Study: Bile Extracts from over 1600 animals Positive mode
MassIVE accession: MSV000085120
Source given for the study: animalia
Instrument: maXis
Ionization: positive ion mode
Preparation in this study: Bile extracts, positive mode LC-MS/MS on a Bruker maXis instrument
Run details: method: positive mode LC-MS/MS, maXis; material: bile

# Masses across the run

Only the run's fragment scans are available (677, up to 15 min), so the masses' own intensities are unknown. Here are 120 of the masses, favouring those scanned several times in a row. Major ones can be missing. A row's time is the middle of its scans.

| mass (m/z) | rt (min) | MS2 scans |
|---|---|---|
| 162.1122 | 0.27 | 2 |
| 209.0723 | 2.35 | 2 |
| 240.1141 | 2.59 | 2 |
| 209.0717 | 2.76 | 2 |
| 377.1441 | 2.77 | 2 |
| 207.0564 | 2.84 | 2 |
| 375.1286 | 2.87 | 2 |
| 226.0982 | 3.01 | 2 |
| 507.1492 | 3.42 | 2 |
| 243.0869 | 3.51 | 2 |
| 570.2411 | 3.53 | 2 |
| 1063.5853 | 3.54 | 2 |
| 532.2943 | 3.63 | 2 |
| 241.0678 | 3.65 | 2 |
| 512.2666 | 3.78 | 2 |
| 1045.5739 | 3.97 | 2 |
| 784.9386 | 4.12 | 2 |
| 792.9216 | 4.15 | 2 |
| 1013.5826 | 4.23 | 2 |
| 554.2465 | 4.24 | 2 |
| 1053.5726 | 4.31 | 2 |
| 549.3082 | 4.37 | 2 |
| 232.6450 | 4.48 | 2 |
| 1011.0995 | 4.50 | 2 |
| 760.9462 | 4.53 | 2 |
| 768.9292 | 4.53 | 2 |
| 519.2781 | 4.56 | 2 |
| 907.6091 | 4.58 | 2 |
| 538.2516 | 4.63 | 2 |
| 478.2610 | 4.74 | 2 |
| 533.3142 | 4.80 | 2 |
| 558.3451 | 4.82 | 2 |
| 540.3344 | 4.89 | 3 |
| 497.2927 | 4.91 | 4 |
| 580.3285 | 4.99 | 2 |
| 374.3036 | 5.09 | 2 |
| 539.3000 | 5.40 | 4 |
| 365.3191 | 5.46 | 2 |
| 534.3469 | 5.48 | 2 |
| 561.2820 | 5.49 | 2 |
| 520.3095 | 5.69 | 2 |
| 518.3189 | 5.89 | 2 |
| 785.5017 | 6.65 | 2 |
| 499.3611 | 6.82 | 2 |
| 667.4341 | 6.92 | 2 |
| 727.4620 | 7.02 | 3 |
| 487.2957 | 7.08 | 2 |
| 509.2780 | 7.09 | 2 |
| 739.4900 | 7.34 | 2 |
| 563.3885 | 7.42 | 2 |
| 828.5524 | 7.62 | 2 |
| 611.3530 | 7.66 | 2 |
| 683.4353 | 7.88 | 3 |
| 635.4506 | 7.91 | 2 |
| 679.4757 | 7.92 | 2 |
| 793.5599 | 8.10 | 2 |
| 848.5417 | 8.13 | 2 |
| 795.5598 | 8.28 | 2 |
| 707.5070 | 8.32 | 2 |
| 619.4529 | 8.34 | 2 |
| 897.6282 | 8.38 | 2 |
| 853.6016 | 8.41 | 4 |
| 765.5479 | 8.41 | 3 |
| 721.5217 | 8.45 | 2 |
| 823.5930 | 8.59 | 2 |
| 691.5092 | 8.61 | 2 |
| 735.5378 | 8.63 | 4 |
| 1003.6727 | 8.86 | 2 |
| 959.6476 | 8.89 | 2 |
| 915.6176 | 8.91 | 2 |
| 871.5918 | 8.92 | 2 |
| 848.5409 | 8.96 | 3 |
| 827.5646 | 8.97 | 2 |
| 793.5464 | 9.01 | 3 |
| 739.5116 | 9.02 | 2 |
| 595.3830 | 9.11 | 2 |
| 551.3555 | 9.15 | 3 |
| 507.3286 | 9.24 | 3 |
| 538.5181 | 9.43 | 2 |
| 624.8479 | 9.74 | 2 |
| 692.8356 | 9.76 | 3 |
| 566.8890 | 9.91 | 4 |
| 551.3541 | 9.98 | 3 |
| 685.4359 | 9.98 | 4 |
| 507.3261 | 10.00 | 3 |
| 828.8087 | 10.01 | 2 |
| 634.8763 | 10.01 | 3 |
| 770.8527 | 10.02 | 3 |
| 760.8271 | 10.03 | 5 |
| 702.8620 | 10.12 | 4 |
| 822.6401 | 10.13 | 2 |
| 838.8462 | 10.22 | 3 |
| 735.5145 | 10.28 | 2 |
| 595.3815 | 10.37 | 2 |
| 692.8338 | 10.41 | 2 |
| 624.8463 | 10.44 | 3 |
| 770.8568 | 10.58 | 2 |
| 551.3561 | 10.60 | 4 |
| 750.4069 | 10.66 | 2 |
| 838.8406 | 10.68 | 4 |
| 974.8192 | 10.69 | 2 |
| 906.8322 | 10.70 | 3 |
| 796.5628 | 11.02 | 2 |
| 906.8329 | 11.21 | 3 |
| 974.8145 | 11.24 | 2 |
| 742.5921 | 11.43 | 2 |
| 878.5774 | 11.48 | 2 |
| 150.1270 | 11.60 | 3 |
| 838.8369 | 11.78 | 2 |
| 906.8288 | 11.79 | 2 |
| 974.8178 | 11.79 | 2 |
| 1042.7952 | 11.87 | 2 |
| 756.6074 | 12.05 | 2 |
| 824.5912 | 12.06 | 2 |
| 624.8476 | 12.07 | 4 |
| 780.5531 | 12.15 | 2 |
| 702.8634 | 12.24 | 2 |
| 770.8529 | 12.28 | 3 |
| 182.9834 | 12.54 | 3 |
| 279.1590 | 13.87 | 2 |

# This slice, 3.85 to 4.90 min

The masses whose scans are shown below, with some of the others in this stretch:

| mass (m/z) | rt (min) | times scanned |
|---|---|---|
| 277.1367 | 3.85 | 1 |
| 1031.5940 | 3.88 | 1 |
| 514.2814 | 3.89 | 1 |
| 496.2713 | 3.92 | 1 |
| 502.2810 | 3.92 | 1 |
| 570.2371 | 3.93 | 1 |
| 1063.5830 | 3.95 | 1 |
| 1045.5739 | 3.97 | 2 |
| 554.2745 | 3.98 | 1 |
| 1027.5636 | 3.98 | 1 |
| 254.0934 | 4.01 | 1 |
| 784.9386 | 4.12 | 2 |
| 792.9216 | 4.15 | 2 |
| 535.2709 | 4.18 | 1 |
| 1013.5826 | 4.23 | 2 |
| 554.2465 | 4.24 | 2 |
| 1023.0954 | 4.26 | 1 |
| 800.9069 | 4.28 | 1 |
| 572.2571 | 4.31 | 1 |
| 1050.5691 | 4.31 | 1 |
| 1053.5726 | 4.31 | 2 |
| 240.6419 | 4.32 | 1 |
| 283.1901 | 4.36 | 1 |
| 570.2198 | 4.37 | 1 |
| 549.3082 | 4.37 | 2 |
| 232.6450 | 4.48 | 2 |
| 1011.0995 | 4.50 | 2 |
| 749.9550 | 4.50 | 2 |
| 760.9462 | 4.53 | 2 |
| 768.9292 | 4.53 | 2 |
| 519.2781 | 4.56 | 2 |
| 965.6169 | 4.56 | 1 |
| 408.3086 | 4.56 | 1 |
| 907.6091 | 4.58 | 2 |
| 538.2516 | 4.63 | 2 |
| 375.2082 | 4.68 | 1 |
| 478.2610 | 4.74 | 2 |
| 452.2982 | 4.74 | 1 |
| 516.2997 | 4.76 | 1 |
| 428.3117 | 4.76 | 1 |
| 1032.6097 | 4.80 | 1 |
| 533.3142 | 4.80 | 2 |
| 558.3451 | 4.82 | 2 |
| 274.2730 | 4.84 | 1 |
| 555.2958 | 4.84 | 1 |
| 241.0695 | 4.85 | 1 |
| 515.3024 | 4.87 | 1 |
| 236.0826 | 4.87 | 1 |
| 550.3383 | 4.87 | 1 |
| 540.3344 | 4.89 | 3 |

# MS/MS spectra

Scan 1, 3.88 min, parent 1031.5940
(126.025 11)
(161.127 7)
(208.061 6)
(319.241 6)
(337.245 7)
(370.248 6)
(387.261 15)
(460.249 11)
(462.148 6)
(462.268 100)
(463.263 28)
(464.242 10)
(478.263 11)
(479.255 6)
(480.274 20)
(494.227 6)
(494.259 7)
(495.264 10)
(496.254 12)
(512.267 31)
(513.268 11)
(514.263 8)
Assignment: Best ion formula, uncertain: C52H91N2O14S2+. A better scan would help confirm this. Confidence 0.87.
Fragment ions: 126.025 = C5H6N2S+•; 161.127 = C7H17N2O2+; 494.227 = C18H40NO12S+

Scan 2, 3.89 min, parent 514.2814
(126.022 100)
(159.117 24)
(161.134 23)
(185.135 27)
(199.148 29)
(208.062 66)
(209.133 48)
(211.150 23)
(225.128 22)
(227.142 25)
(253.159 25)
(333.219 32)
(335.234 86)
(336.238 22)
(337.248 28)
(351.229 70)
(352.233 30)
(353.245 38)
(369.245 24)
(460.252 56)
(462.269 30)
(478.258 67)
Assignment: C26H44NO7S+; most likely C26H43NO7S as [M+H]+. No structure assigned. Confidence 0.75. Likely class: Steroids and steroid derivatives.
Structure candidates for C26H43NO7S [M+H]+, most likely first: 7-oxo-taurodeoxycholate, CC(CCC(=O)NCCS(=O)(=O)O)C1CCC2C3C(=O)CC4CC(O)CCC4(C)C3CC(O)C12C 0.11; CC(CCC(=O)NCCS(=O)(=O)O)C1CCC2C3C(=O)C(O)C4CC(O)CCC4(C)C3CCC12C (in silico) 0.06; other 0.83
Fragment ions: 126.022 = C2H8NO3S+; 159.117 = C12H15+; 185.135 = C11H21S+; 199.148 = C15H19+; 208.062 = C7H14NO4S+; 209.133 = C16H17+; 211.150 = C13H23S+; 225.128 = C16H17O+; 227.142 = C16H19O+; 253.159 = C18H21O+; 333.219 = C24H29O+; 335.234 = C24H31O+; 351.229 = C24H31O2+; 353.245 = C24H33O2+; 369.245 = C21H37O3S+; 460.252 = C26H38NO4S+ loss of 3 H2O; 478.258 = C26H40NO5S+ loss of 2 H2O

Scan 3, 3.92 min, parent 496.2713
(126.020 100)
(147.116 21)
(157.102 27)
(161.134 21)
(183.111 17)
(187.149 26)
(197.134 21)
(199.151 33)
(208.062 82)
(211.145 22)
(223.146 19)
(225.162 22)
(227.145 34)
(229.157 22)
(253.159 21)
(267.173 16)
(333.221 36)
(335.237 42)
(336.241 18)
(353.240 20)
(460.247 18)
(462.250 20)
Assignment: The ion is C26H42NO6S+. Confidence 0.98.
Fragment ions: 147.116 = C11H15+; 197.134 = C12H21S+; 199.151 = C12H23S+; 208.062 = C7H14NO4S+; 225.162 = C17H21+; 227.145 = C13H23OS+; 229.157 = C16H21O+; 253.159 = C18H21O+; 267.173 = C19H23O+

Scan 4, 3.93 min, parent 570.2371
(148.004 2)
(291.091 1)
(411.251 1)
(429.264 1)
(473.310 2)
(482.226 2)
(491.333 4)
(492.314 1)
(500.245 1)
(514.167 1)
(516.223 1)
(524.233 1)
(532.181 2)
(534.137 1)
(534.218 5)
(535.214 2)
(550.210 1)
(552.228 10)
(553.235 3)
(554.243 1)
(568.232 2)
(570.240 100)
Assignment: Losses from the precursor: H2O to 552.228, 2 H2O to 534.218, CH2O2 to 524.233.

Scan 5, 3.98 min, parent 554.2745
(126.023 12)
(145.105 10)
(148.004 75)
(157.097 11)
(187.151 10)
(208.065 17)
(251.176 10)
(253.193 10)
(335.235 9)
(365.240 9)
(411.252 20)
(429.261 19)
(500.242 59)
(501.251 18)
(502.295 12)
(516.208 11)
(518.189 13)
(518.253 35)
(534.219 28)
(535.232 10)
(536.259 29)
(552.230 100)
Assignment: C26H45NNaO8S+; most likely C26H45NO8S as [M+Na]+. No structure assigned. Confidence 0.92.
Fragment ions: 148.004 = C2H7NNaO3S+; 187.151 = C11H23S+; 208.065 = C7H14NO4S+; 501.251 = C25H41O8S+ loss of CH4NNa

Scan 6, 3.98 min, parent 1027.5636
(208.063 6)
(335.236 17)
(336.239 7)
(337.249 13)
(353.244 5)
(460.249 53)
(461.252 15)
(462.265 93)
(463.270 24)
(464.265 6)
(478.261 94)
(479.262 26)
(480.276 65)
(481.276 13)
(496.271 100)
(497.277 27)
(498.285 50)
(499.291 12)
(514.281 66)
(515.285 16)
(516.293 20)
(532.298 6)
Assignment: Best ion formula, uncertain: C52H87N2O14S2+. A better scan would help confirm this. Confidence 0.71.
Fragment ions: 208.063 = C7H14NO4S+

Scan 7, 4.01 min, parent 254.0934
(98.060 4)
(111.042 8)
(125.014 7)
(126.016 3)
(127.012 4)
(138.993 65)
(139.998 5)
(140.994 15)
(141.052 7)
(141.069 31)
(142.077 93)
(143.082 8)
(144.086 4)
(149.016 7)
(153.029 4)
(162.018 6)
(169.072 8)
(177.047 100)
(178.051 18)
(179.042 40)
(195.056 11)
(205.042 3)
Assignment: Best ion formula, uncertain: C13H17ClNO2+. Confidence 0.60.
Fragment ions: 98.060 = C5H8NO+; 125.014 = C7H6Cl+; 141.069 = C11H9+; 142.077 = C11H10+•; 177.047 = C11H10Cl+ loss of C2H7NO2; 195.056 = C11H12ClO+ loss of C2H5NO

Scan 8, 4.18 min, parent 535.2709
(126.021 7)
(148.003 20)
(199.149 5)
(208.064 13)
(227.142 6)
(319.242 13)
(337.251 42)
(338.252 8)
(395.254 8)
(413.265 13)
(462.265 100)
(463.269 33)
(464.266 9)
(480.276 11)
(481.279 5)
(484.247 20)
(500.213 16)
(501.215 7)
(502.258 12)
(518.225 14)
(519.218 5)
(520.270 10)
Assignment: Best ion formula, uncertain: C27H44NaO7S+. Another ion of the same compound would help confirm this. Confidence 0.74.
Fragment ions: 199.149 = C15H19+; 227.142 = C16H19O+

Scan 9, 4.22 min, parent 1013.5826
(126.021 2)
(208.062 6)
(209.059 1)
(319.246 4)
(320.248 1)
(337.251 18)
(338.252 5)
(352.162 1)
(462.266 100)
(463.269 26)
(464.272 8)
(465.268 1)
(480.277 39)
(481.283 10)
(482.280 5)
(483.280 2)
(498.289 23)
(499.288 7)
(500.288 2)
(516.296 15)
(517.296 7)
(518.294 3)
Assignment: Best ion formula, uncertain: C52H89N2O13S2+. Another ion of the same compound would help confirm this. Confidence 0.62.
Fragment ions: 208.062 = C7H14NO4S+; 482.280 = C36H36N+

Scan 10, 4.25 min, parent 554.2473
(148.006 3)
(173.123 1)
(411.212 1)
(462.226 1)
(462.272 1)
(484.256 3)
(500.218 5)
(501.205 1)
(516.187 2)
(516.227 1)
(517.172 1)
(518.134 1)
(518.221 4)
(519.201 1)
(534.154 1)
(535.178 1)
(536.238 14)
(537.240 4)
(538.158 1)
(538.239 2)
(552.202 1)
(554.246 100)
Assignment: Best ion formula, uncertain: C29H36N3O8+. Confidence 0.52.
Fragment ions: 411.212 = C20H31N2O7+; 462.226 = C28H32NO5+ loss of CH4N2O3; 484.256 = C27H36N2O6+•; 500.218 = C29H30N3O5+ loss of 3 H2O; 536.238 = C29H34N3O7+ loss of H2O; 554.246 = C29H36N3O8+ (precursor)

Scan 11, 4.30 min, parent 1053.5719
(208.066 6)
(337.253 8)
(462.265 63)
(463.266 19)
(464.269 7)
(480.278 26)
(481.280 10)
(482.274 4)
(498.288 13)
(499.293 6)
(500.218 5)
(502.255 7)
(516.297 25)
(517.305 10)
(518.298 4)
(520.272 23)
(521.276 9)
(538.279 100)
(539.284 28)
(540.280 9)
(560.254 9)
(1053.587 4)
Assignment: The ion is C52H90N2NaO14S2+.

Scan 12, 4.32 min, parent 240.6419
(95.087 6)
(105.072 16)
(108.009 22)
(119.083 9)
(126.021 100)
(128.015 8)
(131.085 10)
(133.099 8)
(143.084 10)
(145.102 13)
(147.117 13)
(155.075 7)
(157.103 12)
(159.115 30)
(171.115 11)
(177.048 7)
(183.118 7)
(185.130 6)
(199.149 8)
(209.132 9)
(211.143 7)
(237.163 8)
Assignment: No confident match or formula.

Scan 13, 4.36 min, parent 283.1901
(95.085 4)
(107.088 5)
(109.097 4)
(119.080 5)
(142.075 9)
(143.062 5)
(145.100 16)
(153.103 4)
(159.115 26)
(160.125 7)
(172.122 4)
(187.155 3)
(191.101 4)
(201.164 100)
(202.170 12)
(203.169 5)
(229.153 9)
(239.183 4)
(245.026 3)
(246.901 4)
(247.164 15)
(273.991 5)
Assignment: Best ion formula, uncertain: C16H27O4+. Confidence 0.54.
Fragment ions: 145.100 = C11H13+; 201.164 = C15H21+; 202.170 = C15H22+•

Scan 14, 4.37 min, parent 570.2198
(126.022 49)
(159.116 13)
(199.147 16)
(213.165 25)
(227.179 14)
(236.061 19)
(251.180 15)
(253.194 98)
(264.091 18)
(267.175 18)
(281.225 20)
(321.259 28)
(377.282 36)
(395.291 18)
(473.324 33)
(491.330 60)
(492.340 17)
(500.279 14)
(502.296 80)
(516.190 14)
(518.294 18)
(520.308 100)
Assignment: Losses from the precursor: 3 H2O to 516.190. By mass alone: 159.116 C12H15+.

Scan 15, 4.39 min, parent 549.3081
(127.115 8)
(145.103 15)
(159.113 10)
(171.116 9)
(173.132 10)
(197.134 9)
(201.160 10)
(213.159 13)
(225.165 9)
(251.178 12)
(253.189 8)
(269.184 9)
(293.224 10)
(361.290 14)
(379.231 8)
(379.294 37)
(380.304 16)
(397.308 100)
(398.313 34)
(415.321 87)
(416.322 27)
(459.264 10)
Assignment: The ion is C27H49O9S+. A better scan would help confirm this. Much of the strong signal is not assigned to this ion.

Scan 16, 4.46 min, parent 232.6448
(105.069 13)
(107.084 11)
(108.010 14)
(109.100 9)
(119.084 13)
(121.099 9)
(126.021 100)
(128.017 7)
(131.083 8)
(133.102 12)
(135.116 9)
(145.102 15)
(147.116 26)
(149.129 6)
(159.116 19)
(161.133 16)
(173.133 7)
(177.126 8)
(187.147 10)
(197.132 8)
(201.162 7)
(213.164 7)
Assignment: No annotation.

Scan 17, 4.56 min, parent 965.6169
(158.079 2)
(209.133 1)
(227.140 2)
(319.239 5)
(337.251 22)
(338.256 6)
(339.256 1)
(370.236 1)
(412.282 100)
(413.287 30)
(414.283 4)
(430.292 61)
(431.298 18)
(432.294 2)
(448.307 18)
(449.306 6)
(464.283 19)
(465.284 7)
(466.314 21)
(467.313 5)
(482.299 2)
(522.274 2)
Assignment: Best ion formula, uncertain: C54H93O10S2+. Another ion of the same compound would help confirm this. Confidence 0.66.
Fragment ions: 319.239 = C24H31+; 337.251 = C24H33O+; 467.313 = C30H43O4+

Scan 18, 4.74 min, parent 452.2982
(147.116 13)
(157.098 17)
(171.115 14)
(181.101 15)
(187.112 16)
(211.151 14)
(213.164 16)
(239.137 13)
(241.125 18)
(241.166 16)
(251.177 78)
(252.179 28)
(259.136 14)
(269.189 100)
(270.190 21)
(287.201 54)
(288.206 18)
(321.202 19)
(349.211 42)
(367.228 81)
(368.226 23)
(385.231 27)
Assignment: The ion is C25H42NO6+. Much of the strong signal is not assigned to this ion.

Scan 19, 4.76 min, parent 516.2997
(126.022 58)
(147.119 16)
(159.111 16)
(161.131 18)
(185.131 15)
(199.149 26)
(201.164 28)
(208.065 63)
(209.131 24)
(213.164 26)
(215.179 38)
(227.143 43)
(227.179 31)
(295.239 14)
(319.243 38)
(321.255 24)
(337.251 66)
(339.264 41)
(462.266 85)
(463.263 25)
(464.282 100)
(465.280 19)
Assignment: The ion is C26H46NO7S+. Confidence 0.98. Likely class: Steroids and steroid derivatives.
Fragment ions: 126.022 = C2H8NO3S+; 147.119 = C8H19S+; 161.131 = C12H17+; 185.131 = C14H17+; 199.149 = C12H23S+; 201.164 = C15H21+; 209.131 = C16H17+; 213.164 = C16H21+; 215.179 = C16H23+; 227.143 = C16H19O+; 227.179 = C17H23+; 321.255 = C24H33+; 337.251 = C24H33O+; 462.266 = C26H40NO4S+ loss of 3 H2O; 465.280 = C26H41O7+

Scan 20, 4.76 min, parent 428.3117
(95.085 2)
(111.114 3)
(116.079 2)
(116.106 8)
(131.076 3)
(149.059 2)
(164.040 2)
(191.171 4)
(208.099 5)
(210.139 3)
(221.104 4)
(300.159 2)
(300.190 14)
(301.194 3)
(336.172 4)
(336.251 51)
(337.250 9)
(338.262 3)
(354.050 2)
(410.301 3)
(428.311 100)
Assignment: Losses from the precursor: C3H9NO2 to 337.250. Candidate ion formulas, none certain: C22H42N3O5+ 0.08.

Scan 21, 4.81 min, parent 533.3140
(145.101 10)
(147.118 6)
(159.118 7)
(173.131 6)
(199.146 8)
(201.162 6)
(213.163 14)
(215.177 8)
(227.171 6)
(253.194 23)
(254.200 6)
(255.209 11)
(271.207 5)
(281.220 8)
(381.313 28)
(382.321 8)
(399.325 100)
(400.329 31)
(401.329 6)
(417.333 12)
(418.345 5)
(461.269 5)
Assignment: The ion is C27H49O8S+. A better scan would help confirm this. Much of the strong signal is not assigned to this ion.

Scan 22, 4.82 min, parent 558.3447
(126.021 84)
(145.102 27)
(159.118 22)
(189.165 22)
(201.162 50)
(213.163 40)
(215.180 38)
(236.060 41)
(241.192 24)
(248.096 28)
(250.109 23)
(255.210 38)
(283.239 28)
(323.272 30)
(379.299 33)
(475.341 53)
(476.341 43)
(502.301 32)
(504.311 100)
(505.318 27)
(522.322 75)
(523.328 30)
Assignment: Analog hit: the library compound | CC(CCC(O)C(C)C(=O)NCCS(=O)(=O)O)C1CCC2C3C(O)CC4CC(O)CCC4(C)C3CC(O)C12C | [M+H-H2O]+ | delta +2.0157 | +H2. Ion formula C29H52NO7S+. The link is tentative.
Fragment ions: 126.021 = C2H8NO3S+; 201.162 = C15H21+; 213.163 = C16H21+; 248.096 = C10H18NO4S+; 250.109 = C10H20NO4S+; 255.210 = C19H27+; 283.239 = C21H31+; 379.299 = C27H39O+; 504.311 = C29H46NO4S+ loss of 3 H2O; 505.318 = C26H49O7S+ loss of C3H3N; 522.322 = C29H48NO5S+ loss of 2 H2O; 523.328 = C29H49NO5S+•

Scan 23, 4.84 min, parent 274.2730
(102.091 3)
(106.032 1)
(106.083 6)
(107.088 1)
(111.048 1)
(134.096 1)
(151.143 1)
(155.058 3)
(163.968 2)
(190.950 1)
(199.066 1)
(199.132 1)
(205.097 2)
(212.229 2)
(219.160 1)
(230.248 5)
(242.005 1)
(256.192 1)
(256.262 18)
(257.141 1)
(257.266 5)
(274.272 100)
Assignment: C16H36NO2+; most likely C16H35NO2 as [M+H]+. No structure assigned. Confidence 0.84.
Structure candidates, most likely first: Palmitic acid, CCCCCCCCCCCCCCCC(=O)O as [M+NH4]+ 0.14; Lauryldiethanolamine, CCCCCCCCCCCCN(CCO)CCO as [M+H]+ 0.05; other 0.81
Fragment ions: 102.091 = C5H12NO+; 230.248 = C14H32NO+ loss of C2H4O; 256.262 = C16H34NO+ loss of H2O; 274.272 = C16H36NO2+ (precursor)

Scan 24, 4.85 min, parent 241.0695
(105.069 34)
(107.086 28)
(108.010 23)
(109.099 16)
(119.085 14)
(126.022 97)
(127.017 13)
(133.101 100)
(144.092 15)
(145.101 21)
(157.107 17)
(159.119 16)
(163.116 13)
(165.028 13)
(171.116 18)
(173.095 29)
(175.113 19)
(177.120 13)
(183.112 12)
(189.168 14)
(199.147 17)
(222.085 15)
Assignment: By mass alone: 107.086 C8H11+.

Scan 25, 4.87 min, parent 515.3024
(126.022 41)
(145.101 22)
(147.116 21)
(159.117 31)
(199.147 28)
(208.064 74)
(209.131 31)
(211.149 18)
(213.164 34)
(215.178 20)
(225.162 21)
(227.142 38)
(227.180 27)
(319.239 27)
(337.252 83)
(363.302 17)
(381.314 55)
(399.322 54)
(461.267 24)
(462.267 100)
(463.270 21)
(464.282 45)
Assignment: Best ion formula, uncertain: C27H47O7S+.

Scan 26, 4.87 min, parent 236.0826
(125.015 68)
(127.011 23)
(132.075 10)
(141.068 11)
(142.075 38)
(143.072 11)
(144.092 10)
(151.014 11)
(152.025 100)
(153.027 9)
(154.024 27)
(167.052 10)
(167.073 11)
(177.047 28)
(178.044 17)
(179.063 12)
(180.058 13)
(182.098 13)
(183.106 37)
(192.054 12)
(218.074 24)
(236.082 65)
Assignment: C13H15ClNO+; most likely C13H14ClNO as [M+H]+. No structure assigned. Confidence 0.76.
Structure candidates, most likely first: 2-(2-chlorophenyl)-2-(methylamino)cyclohex-3-en-1-one, CNC1(c2ccccc2Cl)C=CCCC1=O as [M+H]+ 0.08; Cyclohexanone, 2-(2-chlorophenyl)-6-hydroxy-2-(methylamino), CNC1(c2ccccc2Cl)CCCC(O)C1=O as [M+H-H2O]+ 0.06; other 0.86
Fragment ions: 125.015 = C7H6Cl+; 143.072 = C10H9N+•; 152.025 = C8H7ClN+ loss of C5H8O; 177.047 = C11H10Cl+ loss of C2H5NO; 180.058 = C10H11ClN+ loss of C3H4O; 218.074 = C13H13ClN+ loss of H2O; 236.082 = C13H15ClNO+ (precursor)

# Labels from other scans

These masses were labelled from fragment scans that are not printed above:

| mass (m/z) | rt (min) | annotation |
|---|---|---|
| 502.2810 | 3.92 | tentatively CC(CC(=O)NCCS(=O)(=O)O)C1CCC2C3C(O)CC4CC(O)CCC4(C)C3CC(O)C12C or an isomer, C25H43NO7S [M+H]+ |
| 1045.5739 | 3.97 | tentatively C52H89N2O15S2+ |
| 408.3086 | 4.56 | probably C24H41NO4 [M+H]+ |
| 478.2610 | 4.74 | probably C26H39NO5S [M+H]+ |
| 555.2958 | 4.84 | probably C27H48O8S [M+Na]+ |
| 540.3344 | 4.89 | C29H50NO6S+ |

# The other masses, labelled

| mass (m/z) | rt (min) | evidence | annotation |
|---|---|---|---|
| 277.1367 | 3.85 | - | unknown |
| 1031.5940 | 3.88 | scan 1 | tentatively C52H91N2O14S2+ |
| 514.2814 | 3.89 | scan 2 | probably C26H43NO7S [M+H]+ |
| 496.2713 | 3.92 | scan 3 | C26H42NO6S+ |
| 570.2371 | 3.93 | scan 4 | unknown |
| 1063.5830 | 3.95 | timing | probably [2M+H]+ of the molecule that gives 554.2745 (C26H45NO8S) |
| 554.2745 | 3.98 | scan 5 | probably C26H45NO8S [M+Na]+ |
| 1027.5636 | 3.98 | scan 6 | tentatively C52H87N2O14S2+ |
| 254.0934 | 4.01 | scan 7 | tentatively C13H17ClNO2+ |
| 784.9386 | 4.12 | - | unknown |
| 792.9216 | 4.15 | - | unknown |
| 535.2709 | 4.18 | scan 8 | tentatively C27H44NaO7S+ |
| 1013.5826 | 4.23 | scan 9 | tentatively C52H89N2O13S2+ |
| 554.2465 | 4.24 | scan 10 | tentatively C29H36N3O8+ |
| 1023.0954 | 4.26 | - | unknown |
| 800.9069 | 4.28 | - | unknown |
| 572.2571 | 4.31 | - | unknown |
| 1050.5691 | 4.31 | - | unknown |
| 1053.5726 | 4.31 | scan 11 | probably C52H90N2NaO14S2+ |
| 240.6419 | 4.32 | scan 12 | unknown |
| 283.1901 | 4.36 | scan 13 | tentatively C16H27O4+ |
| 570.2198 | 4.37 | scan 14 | unknown |
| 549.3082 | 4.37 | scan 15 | probably C27H49O9S+ (the spectrum may be mixed) |
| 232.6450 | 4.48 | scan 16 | unknown |
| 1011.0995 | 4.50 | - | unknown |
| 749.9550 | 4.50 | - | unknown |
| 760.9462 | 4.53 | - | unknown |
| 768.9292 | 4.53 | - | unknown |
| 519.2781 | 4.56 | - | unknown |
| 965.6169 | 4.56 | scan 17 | tentatively C54H93O10S2+ |
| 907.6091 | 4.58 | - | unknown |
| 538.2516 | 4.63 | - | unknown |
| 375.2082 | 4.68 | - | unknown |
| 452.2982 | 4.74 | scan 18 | probably C25H42NO6+ (the spectrum may be mixed) |
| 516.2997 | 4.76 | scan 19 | C26H46NO7S+ |
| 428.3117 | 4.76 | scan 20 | unknown |
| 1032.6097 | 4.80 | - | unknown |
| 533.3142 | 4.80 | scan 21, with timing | probably [M+H]+ of the molecule that gives 555.2958 (C27H48O8S) |
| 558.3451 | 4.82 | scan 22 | C29H52NO7S+ |
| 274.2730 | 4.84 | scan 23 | probably C16H35NO2 [M+H]+ |
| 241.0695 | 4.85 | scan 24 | unknown |
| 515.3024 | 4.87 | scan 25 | tentatively C27H47O7S+ |
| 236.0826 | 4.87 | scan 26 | probably C13H14ClNO [M+H]+ |
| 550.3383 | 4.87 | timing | probably [M+NH4]+ of the molecule that gives 555.2958 (C27H48O8S) |

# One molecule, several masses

- At 3.98 min, 2 masses probably come from one molecule, C26H45NO8S: 554.2745 [M+Na]+ and 1063.5830 [2M+H]+.
- At 4.84 min, 3 masses probably come from one molecule, C27H48O8S: 555.2958 [M+Na]+, 533.3142 [M+H]+ and 550.3383 [M+NH4]+.